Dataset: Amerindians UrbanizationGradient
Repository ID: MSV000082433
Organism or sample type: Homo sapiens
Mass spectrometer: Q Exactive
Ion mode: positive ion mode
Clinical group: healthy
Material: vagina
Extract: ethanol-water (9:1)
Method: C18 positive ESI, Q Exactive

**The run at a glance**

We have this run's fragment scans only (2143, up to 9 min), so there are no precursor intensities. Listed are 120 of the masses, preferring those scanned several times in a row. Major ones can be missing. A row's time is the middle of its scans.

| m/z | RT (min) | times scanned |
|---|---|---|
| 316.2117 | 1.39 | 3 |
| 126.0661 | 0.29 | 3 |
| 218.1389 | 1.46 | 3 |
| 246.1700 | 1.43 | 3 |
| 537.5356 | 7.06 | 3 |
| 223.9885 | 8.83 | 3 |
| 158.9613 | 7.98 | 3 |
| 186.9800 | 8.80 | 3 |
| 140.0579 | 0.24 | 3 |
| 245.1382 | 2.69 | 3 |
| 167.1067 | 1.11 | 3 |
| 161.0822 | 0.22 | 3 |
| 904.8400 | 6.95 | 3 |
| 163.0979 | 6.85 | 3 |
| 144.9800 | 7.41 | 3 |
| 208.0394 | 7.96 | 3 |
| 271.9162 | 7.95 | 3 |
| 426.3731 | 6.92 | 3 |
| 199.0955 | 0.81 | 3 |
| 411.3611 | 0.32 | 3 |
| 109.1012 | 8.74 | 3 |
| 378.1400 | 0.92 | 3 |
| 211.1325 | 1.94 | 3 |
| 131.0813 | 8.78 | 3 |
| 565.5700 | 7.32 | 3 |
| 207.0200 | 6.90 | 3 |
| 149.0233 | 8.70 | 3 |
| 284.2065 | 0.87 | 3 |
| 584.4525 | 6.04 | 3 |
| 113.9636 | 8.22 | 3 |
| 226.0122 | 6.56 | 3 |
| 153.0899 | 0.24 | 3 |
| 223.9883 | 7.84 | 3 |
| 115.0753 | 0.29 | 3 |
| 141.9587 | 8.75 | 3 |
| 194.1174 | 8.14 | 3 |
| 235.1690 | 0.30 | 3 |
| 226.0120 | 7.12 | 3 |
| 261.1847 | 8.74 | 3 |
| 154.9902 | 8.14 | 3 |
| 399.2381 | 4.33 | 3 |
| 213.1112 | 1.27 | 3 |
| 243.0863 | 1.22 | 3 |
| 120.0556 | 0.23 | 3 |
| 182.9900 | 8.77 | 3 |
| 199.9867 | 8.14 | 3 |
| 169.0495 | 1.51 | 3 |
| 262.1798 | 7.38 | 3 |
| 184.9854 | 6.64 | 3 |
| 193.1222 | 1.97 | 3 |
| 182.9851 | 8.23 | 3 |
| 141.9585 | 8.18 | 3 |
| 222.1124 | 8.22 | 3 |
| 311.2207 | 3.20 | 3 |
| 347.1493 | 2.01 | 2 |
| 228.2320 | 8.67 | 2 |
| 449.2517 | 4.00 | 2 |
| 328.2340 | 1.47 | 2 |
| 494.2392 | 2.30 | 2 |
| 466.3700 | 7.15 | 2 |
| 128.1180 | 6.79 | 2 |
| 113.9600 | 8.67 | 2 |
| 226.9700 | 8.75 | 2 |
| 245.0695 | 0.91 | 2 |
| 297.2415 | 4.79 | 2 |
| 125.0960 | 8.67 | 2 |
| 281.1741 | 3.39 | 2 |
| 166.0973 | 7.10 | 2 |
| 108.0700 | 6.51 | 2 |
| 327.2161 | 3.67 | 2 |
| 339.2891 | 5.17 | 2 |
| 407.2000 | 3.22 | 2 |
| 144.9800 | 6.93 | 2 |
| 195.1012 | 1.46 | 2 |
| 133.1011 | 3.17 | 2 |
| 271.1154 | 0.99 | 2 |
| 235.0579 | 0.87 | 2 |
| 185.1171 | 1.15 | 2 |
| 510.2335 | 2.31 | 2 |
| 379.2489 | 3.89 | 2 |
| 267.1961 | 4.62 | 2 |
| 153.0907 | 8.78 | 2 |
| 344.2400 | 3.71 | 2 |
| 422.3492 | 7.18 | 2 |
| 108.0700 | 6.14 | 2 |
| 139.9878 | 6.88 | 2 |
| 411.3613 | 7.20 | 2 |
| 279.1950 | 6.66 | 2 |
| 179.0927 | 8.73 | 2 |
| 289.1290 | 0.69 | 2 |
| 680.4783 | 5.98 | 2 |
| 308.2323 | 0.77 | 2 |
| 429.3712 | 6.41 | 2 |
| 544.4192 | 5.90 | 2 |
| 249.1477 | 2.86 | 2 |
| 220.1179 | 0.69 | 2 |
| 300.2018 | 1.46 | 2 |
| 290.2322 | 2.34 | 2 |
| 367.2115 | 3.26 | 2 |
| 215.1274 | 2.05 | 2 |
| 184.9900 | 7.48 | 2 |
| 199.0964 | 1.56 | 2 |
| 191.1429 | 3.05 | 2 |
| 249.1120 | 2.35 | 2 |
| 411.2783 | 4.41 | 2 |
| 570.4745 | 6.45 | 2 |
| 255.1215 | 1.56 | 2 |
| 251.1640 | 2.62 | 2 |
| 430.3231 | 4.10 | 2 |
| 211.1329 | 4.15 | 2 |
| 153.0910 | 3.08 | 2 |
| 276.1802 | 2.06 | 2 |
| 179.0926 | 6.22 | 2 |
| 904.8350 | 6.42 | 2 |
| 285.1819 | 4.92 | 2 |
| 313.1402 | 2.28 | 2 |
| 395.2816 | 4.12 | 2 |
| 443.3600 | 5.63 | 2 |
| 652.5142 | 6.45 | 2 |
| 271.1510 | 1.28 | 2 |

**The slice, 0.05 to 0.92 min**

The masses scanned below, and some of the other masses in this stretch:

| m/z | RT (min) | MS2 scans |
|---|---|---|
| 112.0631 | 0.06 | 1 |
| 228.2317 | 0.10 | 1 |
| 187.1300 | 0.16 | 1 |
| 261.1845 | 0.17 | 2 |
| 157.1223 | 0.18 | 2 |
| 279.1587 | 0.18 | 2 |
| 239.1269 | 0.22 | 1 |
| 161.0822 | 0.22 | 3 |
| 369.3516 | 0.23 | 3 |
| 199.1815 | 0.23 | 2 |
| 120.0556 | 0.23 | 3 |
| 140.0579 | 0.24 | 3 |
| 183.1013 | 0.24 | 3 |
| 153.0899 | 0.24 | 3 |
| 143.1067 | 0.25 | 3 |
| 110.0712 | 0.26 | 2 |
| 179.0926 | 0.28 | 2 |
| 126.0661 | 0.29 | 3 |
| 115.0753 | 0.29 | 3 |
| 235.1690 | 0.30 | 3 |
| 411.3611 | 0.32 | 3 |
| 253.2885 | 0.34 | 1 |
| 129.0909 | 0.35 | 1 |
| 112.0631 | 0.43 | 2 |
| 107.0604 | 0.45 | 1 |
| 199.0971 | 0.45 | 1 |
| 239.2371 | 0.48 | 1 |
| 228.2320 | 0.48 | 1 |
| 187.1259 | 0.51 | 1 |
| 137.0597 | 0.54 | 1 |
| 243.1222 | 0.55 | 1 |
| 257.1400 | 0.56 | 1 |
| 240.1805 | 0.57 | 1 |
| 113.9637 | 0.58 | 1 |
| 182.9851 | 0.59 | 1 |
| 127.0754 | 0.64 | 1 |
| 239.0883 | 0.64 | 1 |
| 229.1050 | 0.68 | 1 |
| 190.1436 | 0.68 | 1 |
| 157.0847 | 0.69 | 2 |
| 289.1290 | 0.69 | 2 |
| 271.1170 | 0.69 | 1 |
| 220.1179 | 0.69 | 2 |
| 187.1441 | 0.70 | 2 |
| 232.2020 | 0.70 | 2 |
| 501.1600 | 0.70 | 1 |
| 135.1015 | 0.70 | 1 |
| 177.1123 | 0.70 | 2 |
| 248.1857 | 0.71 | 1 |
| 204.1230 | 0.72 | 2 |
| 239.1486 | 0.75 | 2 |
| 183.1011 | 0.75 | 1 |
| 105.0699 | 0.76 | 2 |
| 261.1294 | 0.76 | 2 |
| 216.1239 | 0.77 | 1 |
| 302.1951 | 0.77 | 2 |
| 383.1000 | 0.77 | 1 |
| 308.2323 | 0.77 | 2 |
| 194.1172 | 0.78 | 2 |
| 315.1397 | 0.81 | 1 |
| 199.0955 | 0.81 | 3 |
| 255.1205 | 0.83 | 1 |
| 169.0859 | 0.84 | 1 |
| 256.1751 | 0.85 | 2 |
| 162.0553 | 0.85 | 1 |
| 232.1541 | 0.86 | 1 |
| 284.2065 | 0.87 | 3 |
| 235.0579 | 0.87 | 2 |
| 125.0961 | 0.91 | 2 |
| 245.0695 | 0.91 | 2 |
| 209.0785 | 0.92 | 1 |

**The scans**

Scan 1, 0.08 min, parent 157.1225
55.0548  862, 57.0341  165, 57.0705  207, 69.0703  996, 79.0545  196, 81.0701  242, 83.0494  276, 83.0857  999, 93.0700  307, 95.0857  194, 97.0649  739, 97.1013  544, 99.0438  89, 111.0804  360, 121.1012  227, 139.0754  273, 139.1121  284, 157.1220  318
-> C9H17O2+; most likely C9H16O2 as [M+H]+. No structure assigned. Likely class: Lactones.
Fragment ions: 55.0548 = C4H7+ loss of C5H10O2; 57.0341 = C3H5O+ loss of C6H12O; 57.0705 = C4H9+ loss of C5H8O2; 69.0703 = C5H9+ loss of C4H8O2; 79.0545 = C6H7+; 81.0701 = C6H9+ loss of C3H8O2; 83.0494 = C5H7O+ loss of C4H10O; 83.0857 = C6H11+ loss of C3H6O2; 93.0700 = C7H9+; 95.0857 = C7H11+ loss of C2H6O2; 97.0649 = C6H9O+ loss of C3H8O; 97.1013 = C7H13+ loss of C2H4O2; 99.0438 = C5H7O2+ loss of C4H10; 111.0804 = C7H11O+ loss of C2H6O; 139.1121 = C9H15O+ loss of H2O; 157.1220 = precursor
Candidates for C9H16O2 [M+H]+, with the chance of each: 0.07 Hept-trans-2-en-1-yl acetate, CCCCC=CCOC(C)=O; 0.06 hex-2-en-1-yl propanoate, CCCC=CCOC(=O)CC; 0.04 Delta-nonalactone, CCCCC1CCCC(=O)O1; 0.03 Allyl hexanoate, C=CCOC(=O)CCCCC; 0.80 none of these

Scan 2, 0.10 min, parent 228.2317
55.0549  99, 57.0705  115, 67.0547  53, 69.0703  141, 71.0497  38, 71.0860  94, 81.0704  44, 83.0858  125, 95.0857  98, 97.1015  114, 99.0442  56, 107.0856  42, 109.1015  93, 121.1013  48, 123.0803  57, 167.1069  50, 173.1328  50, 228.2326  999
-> The ion is C14H30NO+.
Fragment ions: 55.0549 = C4H7+ loss of C10H23NO; 57.0705 = C4H9+ loss of C10H21NO; 67.0547 = C5H7+; 69.0703 = C5H9+ loss of C9H21NO; 71.0497 = C4H7O+ loss of C10H23N; 71.0860 = C5H11+ loss of C9H19NO; 81.0704 = C6H9+; 83.0858 = C6H11+ loss of C8H19NO; 95.0857 = C7H11+; 97.1015 = C7H13+ loss of C7H17NO; 107.0856 = C8H11+; 109.1015 = C8H13+; 228.2326 = precursor

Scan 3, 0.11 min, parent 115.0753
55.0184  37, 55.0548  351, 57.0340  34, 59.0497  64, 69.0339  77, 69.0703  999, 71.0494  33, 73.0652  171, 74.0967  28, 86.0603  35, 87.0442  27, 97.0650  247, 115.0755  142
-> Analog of Mevalolactone (CC1(O)CCOC(=O)C1); mass difference -15.9949, -O. That gives C6H10O2 ([M+H]+). Suggests one oxygen fewer (a deoxy form). The formula is firmer than the structure.
Fragment ions: 55.0548 = C4H7+ loss of C2H4O2; 59.0497 = C3H7O+ loss of C3H4O; 69.0339 = C4H5O+ loss of C2H6O; 69.0703 = C5H9+ loss of CH2O2; 71.0494 = C4H7O+ loss of C2H4O; 73.0652 = C4H9O+ loss of C2H2O; 87.0442 = C4H7O2+ loss of C2H4; 97.0650 = C6H9O+ loss of H2O; 115.0755 = precursor

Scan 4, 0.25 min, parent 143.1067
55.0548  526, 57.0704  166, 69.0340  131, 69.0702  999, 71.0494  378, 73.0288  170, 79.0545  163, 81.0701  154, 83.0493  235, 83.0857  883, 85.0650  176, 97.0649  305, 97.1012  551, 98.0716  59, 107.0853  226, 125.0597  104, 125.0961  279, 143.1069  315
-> C8H15O2+; most likely C8H14O2 as [M+H]+. No structure assigned.
Fragment ions: 55.0548 = C4H7+ loss of C4H8O2; 57.0704 = C4H9+ loss of C4H6O2; 69.0340 = C4H5O+ loss of C4H10O; 69.0702 = C5H9+ loss of C3H6O2; 71.0494 = C4H7O+ loss of C4H8O; 73.0288 = C3H5O2+ loss of C5H10; 79.0545 = C6H7+; 81.0701 = C6H9+ loss of C2H6O2; 83.0493 = C5H7O+ loss of C3H8O; 83.0857 = C6H11+ loss of C2H4O2; 85.0650 = C5H9O+ loss of C3H6O; 97.0649 = C6H9O+ loss of C2H6O; 97.1012 = C7H13+ loss of CH2O2; 107.0853 = C8H11+ loss of 2 H2O; 143.1069 = precursor
Candidates for C8H14O2 [M+H]+, with the chance of each: 0.10 CCCC1CCCC(=O)O1; 0.90 none of these

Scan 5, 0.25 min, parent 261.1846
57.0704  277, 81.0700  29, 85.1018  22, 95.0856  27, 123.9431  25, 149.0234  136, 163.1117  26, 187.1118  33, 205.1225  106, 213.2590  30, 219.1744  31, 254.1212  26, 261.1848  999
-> The ion is C17H25O2+.
Fragment ions: 57.0704 = C4H9+; 81.0700 = C6H9+ loss of C11H16O2; 85.1018 = C6H13+ loss of C11H12O2; 95.0856 = C7H11+ loss of C10H14O2; 163.1117 = C11H15O+ loss of C6H10O; 187.1118 = C13H15O+ loss of C4H10O; 205.1225 = C13H17O2+ loss of C4H8; 219.1744 = C15H23O+ loss of C2H2O; 261.1848 = precursor
Candidates for C17H24O2 [M+H]+, with the chance of each: 0.08 1-(3,5-ditert-butyl-4-hydroxyphenyl)prop-2-en-1-one, C=CC(=O)c1cc(C(C)(C)C)c(O)c(C(C)(C)C)c1; 0.03 6,8-ditert-butyl-3,4-dihydrochromen-2-one, CC(C)(C)c1cc2c(c(C(C)(C)C)c1)OC(=O)CC2; 0.03 CC(=O)c1cc(C(C)(C)C)c(C=O)c(C(C)(C)C)c1 (in silico); 0.86 none of these

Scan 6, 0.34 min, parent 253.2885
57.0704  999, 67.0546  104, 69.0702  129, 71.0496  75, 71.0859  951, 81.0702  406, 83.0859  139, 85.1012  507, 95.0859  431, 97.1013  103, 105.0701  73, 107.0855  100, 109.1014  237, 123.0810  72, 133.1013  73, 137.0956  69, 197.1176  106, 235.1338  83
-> The ion is C18H37+.
Fragment ions: 57.0704 = C4H9+ loss of C14H28; 69.0702 = C5H9+ loss of C13H28; 71.0859 = C5H11+ loss of C13H26; 83.0859 = C6H11+ loss of C12H26; 85.1012 = C6H13+ loss of C12H24; 97.1013 = C7H13+ loss of C11H24

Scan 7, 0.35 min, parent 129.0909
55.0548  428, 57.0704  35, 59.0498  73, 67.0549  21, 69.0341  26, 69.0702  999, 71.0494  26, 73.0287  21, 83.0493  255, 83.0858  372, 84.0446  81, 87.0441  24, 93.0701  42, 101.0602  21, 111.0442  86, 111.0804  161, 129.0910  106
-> C7H13O2+; most likely C7H12O2 as [M+H]+. No structure assigned.
Fragment ions: 55.0548 = C4H7+ loss of C3H6O2; 59.0498 = C3H7O+ loss of C4H6O; 69.0702 = C5H9+ loss of C2H4O2; 83.0493 = C5H7O+ loss of C2H6O; 83.0858 = C6H11+ loss of CH2O2; 93.0701 = C7H9+ loss of 2 H2O; 111.0804 = C7H11O+ loss of H2O; 129.0910 = precursor

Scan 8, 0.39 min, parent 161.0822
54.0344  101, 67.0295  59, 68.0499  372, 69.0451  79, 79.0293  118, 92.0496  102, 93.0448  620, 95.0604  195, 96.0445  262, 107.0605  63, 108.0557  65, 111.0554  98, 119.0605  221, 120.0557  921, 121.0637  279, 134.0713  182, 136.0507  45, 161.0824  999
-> The ion is C8H9N4+.
Fragment ions: 54.0344 = C3H4N+ loss of C5H5N3; 67.0295 = C3H3N2+ loss of C5H6N2; 68.0499 = C4H6N+ loss of C4H3N3; 69.0451 = C3H5N2+ loss of C5H4N2; 79.0293 = C4H3N2+ loss of C4H6N2; 92.0496 = C6H6N+ loss of C2H3N3; 93.0448 = C5H5N2+ loss of C3H4N2; 95.0604 = C5H7N2+ loss of C3H2N2; 107.0605 = C6H7N2+ loss of C2H2N2; 108.0557 = C5H6N3+ loss of C3H3N; 119.0605 = C7H7N2+ loss of CH2N2; 120.0557 = C6H6N3+ loss of C2H3N; 121.0637 = C6H7N3+•; 134.0713 = C7H8N3+ loss of HCN; 161.0824 = precursor

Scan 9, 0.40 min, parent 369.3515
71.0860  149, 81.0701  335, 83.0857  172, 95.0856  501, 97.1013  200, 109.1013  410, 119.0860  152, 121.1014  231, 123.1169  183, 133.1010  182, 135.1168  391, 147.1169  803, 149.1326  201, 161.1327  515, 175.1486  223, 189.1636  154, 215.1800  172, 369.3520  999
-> The ion is C27H45+.
Fragment ions: 71.0860 = C5H11+; 81.0701 = C6H9+; 83.0857 = C6H11+; 95.0856 = C7H11+; 97.1013 = C7H13+; 109.1013 = C8H13+; 119.0860 = C9H11+; 123.1169 = C9H15+; 135.1168 = C10H15+; 147.1169 = C11H15+; 149.1326 = C11H17+; 161.1327 = C12H17+; 175.1486 = C13H19+ loss of C14H26; 189.1636 = C14H21+ loss of C13H24; 215.1800 = C16H23+ loss of C11H22; 369.3520 = precursor

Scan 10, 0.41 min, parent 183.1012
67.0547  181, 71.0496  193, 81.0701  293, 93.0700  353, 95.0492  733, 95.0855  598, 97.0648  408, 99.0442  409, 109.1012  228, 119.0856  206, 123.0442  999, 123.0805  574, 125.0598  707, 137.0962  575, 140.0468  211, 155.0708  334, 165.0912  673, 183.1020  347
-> The ion is C10H15O3+.
Fragment ions: 67.0547 = C5H7+ loss of C5H8O3; 71.0496 = C4H7O+ loss of C6H8O2; 81.0701 = C6H9+ loss of C4H6O3; 93.0700 = C7H9+ loss of C3H6O3; 95.0492 = C6H7O+ loss of C4H8O2; 95.0855 = C7H11+ loss of C3H4O3; 97.0648 = C6H9O+ loss of C4H6O2; 99.0442 = C5H7O2+ loss of C5H8O; 109.1012 = C8H13+ loss of C2H2O3; 119.0856 = C9H11+ loss of CH2O2 + H2O; 123.0442 = C7H7O2+ loss of C3H8O; 125.0598 = C7H9O2+ loss of C3H6O; 137.0962 = C9H13O+ loss of CH2O2; 140.0468 = C7H8O3+•; 155.0708 = C8H11O3+ loss of C2H4; 165.0912 = C10H13O2+ loss of H2O; 183.1020 = precursor

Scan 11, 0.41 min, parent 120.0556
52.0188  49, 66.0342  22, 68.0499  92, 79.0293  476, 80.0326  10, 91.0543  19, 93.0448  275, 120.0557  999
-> The ion is C6H6N3+.
Fragment ions: 52.0188 = C3H2N+ loss of C3H4N2; 66.0342 = C4H4N+ loss of C2H2N2; 79.0293 = C4H3N2+ loss of C2H3N; 93.0448 = C5H5N2+ loss of HCN; 120.0557 = precursor

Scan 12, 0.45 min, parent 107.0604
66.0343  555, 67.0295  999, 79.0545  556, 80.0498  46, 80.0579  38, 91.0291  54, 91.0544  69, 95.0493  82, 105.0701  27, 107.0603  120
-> The ion is C6H7N2+.
Fragment ions: 66.0343 = C4H4N+ loss of C2H3N; 67.0295 = C3H3N2+ loss of C3H4; 80.0498 = C5H6N+ loss of HCN; 91.0291 = C5H3N2+ loss of CH4; 107.0603 = precursor

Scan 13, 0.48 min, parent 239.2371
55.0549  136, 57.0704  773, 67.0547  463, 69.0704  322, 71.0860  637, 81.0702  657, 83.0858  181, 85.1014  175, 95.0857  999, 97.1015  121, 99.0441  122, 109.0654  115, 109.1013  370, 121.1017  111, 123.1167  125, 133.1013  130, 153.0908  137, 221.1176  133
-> The ion is C16H31O+. Likely class: Fatty Acyls.
Fragment ions: 55.0549 = C4H7+ loss of C12H24O; 57.0704 = C4H9+ loss of C12H22O; 67.0547 = C5H7+ loss of C11H24O; 69.0704 = C5H9+ loss of C11H22O; 71.0860 = C5H11+ loss of C11H20O; 81.0702 = C6H9+ loss of C10H22O; 83.0858 = C6H11+ loss of C10H20O; 85.1014 = C6H13+ loss of C10H18O; 95.0857 = C7H11+ loss of C9H20O; 97.1015 = C7H13+ loss of C9H18O; 109.1013 = C8H13+ loss of C8H18O; 123.1167 = C9H15+ loss of C7H16O

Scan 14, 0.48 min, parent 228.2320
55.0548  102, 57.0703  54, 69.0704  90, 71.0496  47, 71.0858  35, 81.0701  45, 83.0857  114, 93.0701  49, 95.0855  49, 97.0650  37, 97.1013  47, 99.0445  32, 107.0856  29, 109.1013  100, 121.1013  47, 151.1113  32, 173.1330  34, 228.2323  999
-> The ion is C14H30NO+.
Fragment ions: 55.0548 = C4H7+ loss of C10H23NO; 57.0703 = C4H9+ loss of C10H21NO; 69.0704 = C5H9+ loss of C9H21NO; 71.0496 = C4H7O+ loss of C10H23N; 71.0858 = C5H11+ loss of C9H19NO; 81.0701 = C6H9+; 83.0857 = C6H11+ loss of C8H19NO; 93.0701 = C7H9+; 95.0855 = C7H11+; 97.0650 = C6H9O+; 97.1013 = C7H13+ loss of C7H17NO; 107.0856 = C8H11+; 109.1013 = C8H13+; 228.2323 = precursor

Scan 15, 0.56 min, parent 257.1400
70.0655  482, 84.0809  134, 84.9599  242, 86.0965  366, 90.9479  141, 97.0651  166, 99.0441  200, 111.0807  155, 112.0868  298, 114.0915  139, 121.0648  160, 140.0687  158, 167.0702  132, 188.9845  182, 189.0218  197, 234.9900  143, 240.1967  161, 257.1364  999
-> Low-mass fragments fit 112.0868 C5H10N3+, 111.0807 C7H11O+, 97.0651 C6H9O+, 86.0965 C5H12N+, 84.0809 C5H10N+, 70.0655 C4H8N+. Candidate ion formulas, none certain: C14H17N4O+ 0.11.

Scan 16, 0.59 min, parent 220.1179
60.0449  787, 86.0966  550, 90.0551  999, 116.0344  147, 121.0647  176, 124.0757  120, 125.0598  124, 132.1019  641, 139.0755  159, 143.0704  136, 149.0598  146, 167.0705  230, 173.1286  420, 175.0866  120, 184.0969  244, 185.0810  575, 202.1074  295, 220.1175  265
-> The ion is C9H18NO5+.
Fragment ions: 60.0449 = C2H6NO+ loss of C7H12O4; 86.0966 = C5H12N+ loss of C4H6O5; 90.0551 = C3H8NO2+ loss of C6H10O3; 116.0344 = C4H6NO3+ loss of C5H12O2; 121.0647 = C8H9O+; 124.0757 = C7H10NO+; 125.0598 = C7H9O2+; 132.1019 = C6H14NO2+ loss of C3H4O3; 139.0755 = C8H11O2+; 143.0704 = C7H11O3+ loss of C2H7NO2; 149.0598 = C9H9O2+; 167.0705 = C9H11O3+ loss of 2 H2O + NH3; 184.0969 = C9H14NO3+ loss of 2 H2O; 185.0810 = C9H13O4+ loss of H2O + NH3; 202.1074 = C9H16NO4+ loss of H2O; 220.1175 = precursor

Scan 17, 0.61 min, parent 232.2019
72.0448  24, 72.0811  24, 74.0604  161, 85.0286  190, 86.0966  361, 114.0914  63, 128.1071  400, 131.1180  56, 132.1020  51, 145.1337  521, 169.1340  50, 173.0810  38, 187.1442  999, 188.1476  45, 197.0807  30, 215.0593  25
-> C11H26N3O2+; most likely C11H22N2O2 as [M+NH4]+. No structure assigned. Likely class: Carboxylic acids and derivatives.
Fragment ions: 74.0604 = C3H8NO+ loss of C8H18N2O; 85.0286 = C4H5O2+; 86.0966 = C5H12N+ loss of C6H14N2O2; 114.0914 = C6H12NO+ loss of C5H14N2O; 128.1071 = C7H14NO+ loss of C4H12N2O; 131.1180 = C6H15N2O+ loss of C5H11NO; 132.1020 = C6H14NO2+ loss of C5H12N2; 145.1337 = C7H17N2O+ loss of C4H9NO; 169.1340 = C9H17N2O+; 187.1442 = C9H19N2O2+ loss of C2H7N

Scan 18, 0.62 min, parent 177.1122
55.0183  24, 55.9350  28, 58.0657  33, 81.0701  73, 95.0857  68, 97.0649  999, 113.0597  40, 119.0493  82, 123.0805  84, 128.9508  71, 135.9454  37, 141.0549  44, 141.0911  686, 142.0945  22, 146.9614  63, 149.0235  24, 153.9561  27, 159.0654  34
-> C8H17O4+; most likely C8H16O4 as [M+H]+. No structure assigned.
Fragment ions: 81.0701 = C6H9+; 95.0857 = C7H11+; 97.0649 = C6H9O+; 141.0911 = C8H13O2+ loss of 2 H2O
Candidates for C8H16O4 [M+H]+, with the chance of each: 0.18 CC(O)C1(O)CCC(O)OC1C (in silico); 0.04 2,3-Dihydropyrenophorolic acid, CC(O)CCC(O)CCC(=O)O; 0.78 none of these

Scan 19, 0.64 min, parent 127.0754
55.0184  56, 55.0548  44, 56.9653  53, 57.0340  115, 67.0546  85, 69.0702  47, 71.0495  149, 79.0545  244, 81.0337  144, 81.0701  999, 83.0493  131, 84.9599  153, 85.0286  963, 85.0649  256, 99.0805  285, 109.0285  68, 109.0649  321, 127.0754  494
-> The ion is C7H11O2+.
Fragment ions: 55.0184 = C3H3O+ loss of C4H8O; 55.0548 = C4H7+ loss of C3H4O2; 57.0340 = C3H5O+ loss of C4H6O; 67.0546 = C5H7+ loss of C2H4O2; 69.0702 = C5H9+ loss of C2H2O2; 71.0495 = C4H7O+ loss of C3H4O; 79.0545 = C6H7+ loss of CH4O2; 81.0337 = C5H5O+ loss of C2H6O; 81.0701 = C6H9+ loss of CH2O2; 83.0493 = C5H7O+ loss of C2H4O; 85.0286 = C4H5O2+ loss of C3H6; 85.0649 = C5H9O+ loss of C2H2O; 99.0805 = C6H11O+ loss of CO; 109.0649 = C7H9O+ loss of H2O; 127.0754 = precursor

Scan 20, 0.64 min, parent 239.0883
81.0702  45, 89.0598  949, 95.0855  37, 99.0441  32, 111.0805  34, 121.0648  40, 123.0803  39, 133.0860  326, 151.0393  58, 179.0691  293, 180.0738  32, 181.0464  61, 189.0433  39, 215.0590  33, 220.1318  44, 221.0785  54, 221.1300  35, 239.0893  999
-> C10H16NaO5+; most likely C10H16O5 as [M+Na]+. No structure assigned.
Fragment ions: 81.0702 = C6H9+ loss of C4H7NaO5; 89.0598 = C4H9O2+ loss of C6H7NaO3; 121.0648 = C8H9O+; 151.0393 = C8H7O3+; 181.0464 = C7H10NaO4+ loss of C3H6O; 221.0785 = C10H14NaO4+ loss of H2O; 239.0893 = precursor

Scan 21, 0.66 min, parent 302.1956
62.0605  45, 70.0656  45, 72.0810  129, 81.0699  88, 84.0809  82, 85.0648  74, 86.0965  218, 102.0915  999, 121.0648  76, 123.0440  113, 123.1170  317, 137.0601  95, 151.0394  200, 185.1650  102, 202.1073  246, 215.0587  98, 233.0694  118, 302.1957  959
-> C15H28NO5+; most likely C15H27NO5 as [M+H]+. No structure assigned.
Fragment ions: 62.0605 = C2H8NO+; 70.0656 = C4H8N+; 72.0810 = C4H10N+; 81.0699 = C6H9+; 84.0809 = C5H10N+; 85.0648 = C5H9O+; 86.0965 = C5H12N+; 102.0915 = C5H12NO+; 121.0648 = C8H9O+; 123.0440 = C7H7O2+; 123.1170 = C9H15+ loss of C6H13NO5; 137.0601 = C8H9O2+; 151.0394 = C8H7O3+; 202.1073 = C9H16NO4+ loss of C6H12O; 302.1957 = precursor
Candidates for C15H27NO5 [M+H]+, with the chance of each: 0.23 CC1(C)CC(O)CC(C)(C)N1CCOC(=O)CCC(=O)O; 0.17 CC1(C)CC(OC(=O)CCC(=O)O)CC(C)(C)N1CCO; 0.60 none of these

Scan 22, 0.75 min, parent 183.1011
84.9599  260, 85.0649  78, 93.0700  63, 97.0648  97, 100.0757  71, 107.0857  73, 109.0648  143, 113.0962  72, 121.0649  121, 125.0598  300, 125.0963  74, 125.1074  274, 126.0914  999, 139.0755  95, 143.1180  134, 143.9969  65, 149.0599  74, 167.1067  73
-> C10H15O3+; most likely C10H14O3 as [M+H]+. No structure assigned. Much of the strong signal is not assigned to this ion.

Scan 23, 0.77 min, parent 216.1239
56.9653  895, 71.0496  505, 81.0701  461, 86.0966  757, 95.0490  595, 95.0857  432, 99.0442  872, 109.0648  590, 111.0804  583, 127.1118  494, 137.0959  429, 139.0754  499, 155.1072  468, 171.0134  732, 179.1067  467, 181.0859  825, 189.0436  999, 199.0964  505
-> The ion is C10H18NO4+. A better scan would help confirm this.
Fragment ions: 71.0496 = C4H7O+ loss of C6H11NO3; 81.0701 = C6H9+ loss of C4H9NO4; 95.0490 = C6H7O+ loss of C4H11NO3; 95.0857 = C7H11+ loss of C3H7NO4; 99.0442 = C5H7O2+ loss of C5H11NO2; 109.0648 = C7H9O+ loss of C3H9NO3; 111.0804 = C7H11O+ loss of C3H7NO3; 127.1118 = C8H15O+ loss of C2H3NO3; 137.0959 = C9H13O+ loss of CH5NO3; 139.0754 = C8H11O2+ loss of C2H7NO2; 155.1072 = C9H15O2+ loss of CH3NO2; 181.0859 = C10H13O3+ loss of H2O + NH3; 199.0964 = C10H15O4+ loss of NH3

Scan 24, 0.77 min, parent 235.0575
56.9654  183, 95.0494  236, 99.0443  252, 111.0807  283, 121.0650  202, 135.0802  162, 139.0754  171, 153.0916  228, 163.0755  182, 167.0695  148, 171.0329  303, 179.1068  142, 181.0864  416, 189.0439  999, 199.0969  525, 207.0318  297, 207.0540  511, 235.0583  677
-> Tentative composition C10H12NaO5+. A better scan would help confirm this. Much of the strong signal is not assigned to this ion.

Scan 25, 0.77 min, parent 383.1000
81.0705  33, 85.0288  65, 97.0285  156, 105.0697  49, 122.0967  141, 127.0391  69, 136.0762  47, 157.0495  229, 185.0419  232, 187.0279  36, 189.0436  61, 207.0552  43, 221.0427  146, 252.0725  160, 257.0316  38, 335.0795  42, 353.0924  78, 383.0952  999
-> Low-mass fragments fit 136.0762 C8H10NO+, 122.0967 C8H12N+, 105.0697 C8H9+, 85.0288 C4H5O2+, 81.0705 C6H9+.

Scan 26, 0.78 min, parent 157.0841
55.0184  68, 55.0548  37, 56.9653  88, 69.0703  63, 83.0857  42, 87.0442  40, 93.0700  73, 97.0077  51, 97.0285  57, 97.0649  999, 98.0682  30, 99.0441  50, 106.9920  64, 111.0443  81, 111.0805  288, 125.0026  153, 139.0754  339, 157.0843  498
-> Tentative composition C6H14NaO3+. A better scan would help confirm this.
Fragment ions: 55.0184 = C3H3O+; 69.0703 = C5H9+; 83.0857 = C6H11+; 87.0442 = C4H7O2+; 97.0649 = C6H9O+; 157.0843 = precursor

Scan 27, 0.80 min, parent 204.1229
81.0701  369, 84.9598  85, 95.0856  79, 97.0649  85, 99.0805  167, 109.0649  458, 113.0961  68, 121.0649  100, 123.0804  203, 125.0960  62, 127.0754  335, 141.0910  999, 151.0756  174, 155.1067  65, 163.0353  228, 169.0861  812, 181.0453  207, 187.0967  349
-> C9H18NO4+; most likely C9H14O4 as [M+NH4]+. No structure assigned.
Fragment ions: 81.0701 = C6H9+ loss of C3H9NO4; 95.0856 = C7H11+ loss of C2H7NO4; 97.0649 = C6H9O+ loss of C3H9NO3; 99.0805 = C6H11O+ loss of C3H7NO3; 109.0649 = C7H9O+; 113.0961 = C7H13O+ loss of C2H5NO3; 121.0649 = C8H9O+; 127.0754 = C7H11O2+ loss of C2H7NO2; 141.0910 = C8H13O2+ loss of CH5NO2; 151.0756 = C9H11O2+ loss of 2 H2O + NH3; 169.0861 = C9H13O3+ loss of H2O + NH3; 187.0967 = C9H15O4+ loss of NH3

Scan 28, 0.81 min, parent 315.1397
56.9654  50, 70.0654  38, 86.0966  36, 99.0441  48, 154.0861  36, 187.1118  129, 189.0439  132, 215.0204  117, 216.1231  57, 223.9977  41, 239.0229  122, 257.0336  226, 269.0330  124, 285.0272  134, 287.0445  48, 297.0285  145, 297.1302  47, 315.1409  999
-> Neutral losses: H2O to 297.1302. Low-mass fragments fit 86.0966 C5H12N+, 70.0654 C4H8N+.

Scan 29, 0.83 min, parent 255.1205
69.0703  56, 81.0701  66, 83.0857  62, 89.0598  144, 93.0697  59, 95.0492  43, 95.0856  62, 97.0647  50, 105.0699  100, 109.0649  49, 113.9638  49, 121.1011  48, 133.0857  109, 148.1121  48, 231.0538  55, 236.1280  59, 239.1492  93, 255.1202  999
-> Low-mass fragments fit 148.1121 C10H14N+, 105.0699 C8H9+, 95.0856 C7H11+, 93.0697 C7H9+, 89.0598 C4H9O2+, 83.0857 C6H11+, 81.0701 C6H9+, 69.0703 C5H9+.

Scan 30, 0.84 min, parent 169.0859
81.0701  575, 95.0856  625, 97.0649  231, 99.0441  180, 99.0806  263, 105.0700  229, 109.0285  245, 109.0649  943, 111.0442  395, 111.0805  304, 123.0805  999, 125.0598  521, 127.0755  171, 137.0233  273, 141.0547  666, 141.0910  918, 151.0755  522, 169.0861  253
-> The ion is C9H13O3+.
Fragment ions: 81.0701 = C6H9+ loss of C3H4O3; 95.0856 = C7H11+ loss of C2H2O3; 97.0649 = C6H9O+ loss of C3H4O2; 99.0441 = C5H7O2+ loss of C4H6O; 99.0806 = C6H11O+ loss of C3H2O2; 105.0700 = C8H9+ loss of CH2O2 + H2O; 109.0285 = C6H5O2+ loss of C3H8O; 109.0649 = C7H9O+ loss of C2H4O2; 111.0442 = C6H7O2+ loss of C3H6O; 111.0805 = C7H11O+ loss of C2H2O2; 125.0598 = C7H9O2+ loss of C2H4O; 127.0755 = C7H11O2+ loss of C2H2O; 141.0547 = C7H9O3+ loss of C2H4; 141.0910 = C8H13O2+ loss of CO; 151.0755 = C9H11O2+ loss of H2O; 169.0861 = precursor

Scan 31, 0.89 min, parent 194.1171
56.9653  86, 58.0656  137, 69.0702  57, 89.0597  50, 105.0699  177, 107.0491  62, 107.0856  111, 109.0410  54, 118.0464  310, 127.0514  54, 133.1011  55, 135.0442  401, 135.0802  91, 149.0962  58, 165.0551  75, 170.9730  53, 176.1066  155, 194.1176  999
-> The ion is C11H16NO2+.
Fragment ions: 58.0656 = C3H8N+ loss of C8H8O2; 69.0702 = C5H9+ loss of C6H7NO2; 105.0699 = C8H9+ loss of C3H7NO2; 107.0491 = C7H7O+ loss of C4H9NO; 107.0856 = C8H11+ loss of C3H5NO2; 135.0442 = C8H7O2+ loss of C3H9N; 149.0962 = C10H13O+ loss of CH3NO; 176.1066 = C11H14NO+ loss of H2O; 194.1176 = precursor

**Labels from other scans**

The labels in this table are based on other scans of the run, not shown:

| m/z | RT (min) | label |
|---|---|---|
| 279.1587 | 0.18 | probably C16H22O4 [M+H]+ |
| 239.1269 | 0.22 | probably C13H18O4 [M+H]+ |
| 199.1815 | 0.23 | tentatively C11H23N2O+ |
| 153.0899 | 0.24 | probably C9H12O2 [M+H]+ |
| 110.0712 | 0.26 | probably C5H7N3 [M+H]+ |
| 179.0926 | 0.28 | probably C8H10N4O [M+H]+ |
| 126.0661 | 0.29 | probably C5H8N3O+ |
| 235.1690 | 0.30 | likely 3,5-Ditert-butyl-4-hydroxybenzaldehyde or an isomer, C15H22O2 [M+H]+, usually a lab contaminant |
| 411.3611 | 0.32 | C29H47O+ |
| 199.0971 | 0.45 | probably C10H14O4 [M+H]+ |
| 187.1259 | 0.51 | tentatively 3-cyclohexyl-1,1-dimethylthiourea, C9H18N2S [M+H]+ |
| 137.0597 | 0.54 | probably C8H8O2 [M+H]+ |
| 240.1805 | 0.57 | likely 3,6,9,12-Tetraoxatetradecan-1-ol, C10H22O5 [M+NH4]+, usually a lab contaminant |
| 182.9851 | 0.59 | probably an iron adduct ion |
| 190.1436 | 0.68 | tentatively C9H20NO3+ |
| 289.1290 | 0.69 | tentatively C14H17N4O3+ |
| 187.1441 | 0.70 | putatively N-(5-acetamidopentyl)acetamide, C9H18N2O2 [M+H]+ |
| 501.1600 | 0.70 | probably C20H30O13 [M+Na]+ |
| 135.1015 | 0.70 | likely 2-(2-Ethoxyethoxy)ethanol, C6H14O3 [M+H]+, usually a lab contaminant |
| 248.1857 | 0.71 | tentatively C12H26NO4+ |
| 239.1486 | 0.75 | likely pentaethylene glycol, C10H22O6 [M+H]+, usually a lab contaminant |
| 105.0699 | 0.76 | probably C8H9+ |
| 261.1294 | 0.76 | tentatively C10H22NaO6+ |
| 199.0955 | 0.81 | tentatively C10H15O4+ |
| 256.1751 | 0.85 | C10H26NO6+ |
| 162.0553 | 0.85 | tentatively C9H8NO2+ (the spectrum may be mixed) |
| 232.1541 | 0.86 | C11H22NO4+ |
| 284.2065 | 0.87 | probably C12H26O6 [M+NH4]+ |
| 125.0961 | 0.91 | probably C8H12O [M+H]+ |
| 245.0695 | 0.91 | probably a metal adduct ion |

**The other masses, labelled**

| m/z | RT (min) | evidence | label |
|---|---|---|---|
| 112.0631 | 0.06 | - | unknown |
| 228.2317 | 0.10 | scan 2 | C14H30NO+ |
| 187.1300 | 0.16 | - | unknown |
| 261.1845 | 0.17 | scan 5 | C17H25O2+ |
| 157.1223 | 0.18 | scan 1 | probably C9H16O2 [M+H]+ |
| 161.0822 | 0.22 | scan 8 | C8H9N4+ |
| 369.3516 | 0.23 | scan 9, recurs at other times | C27H45+ (perhaps background, or a peak's tail) |
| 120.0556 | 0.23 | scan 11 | C6H6N3+ |
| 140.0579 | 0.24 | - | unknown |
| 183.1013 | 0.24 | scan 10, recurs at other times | C10H15O3+ (perhaps background, or a peak's tail) |
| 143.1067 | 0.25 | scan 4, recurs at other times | probably C8H14O2 [M+H]+ (perhaps background, or a peak's tail) |
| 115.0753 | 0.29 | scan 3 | probably C6H10O2 [M+H]+ |
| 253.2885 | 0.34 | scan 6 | C18H37+ |
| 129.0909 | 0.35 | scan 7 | probably C7H12O2 [M+H]+ |
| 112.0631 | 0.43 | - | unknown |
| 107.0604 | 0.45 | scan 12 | C6H7N2+ |
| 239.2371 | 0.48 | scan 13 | C16H31O+ |
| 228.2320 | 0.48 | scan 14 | C14H30NO+ |
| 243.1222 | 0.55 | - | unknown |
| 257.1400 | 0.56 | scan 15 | unknown |
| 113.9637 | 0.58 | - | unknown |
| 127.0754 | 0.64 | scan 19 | C7H11O2+ |
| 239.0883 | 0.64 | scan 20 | probably C10H16O5 [M+Na]+ |
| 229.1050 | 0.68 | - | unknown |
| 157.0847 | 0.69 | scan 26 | tentatively C6H14NaO3+ |
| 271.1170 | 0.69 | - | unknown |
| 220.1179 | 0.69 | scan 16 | C9H18NO5+ |
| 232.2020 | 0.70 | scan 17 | probably C11H22N2O2 [M+NH4]+ |
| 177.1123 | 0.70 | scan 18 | probably C8H16O4 [M+H]+ |
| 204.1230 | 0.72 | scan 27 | probably C9H14O4 [M+NH4]+ |
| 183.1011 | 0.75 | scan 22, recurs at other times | probably C10H14O3 [M+H]+ (the spectrum may be mixed) (perhaps background, or a peak's tail) |
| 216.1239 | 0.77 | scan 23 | probably C10H18NO4+ |
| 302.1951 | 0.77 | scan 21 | probably C15H27NO5 [M+H]+ |
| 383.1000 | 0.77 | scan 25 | unknown |
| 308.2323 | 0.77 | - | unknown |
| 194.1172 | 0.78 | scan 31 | C11H16NO2+ |
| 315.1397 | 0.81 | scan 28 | unknown |
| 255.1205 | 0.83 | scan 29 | unknown |
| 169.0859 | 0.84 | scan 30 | C9H13O3+ |
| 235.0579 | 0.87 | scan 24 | tentatively C10H12NaO5+ (the spectrum may be mixed) |
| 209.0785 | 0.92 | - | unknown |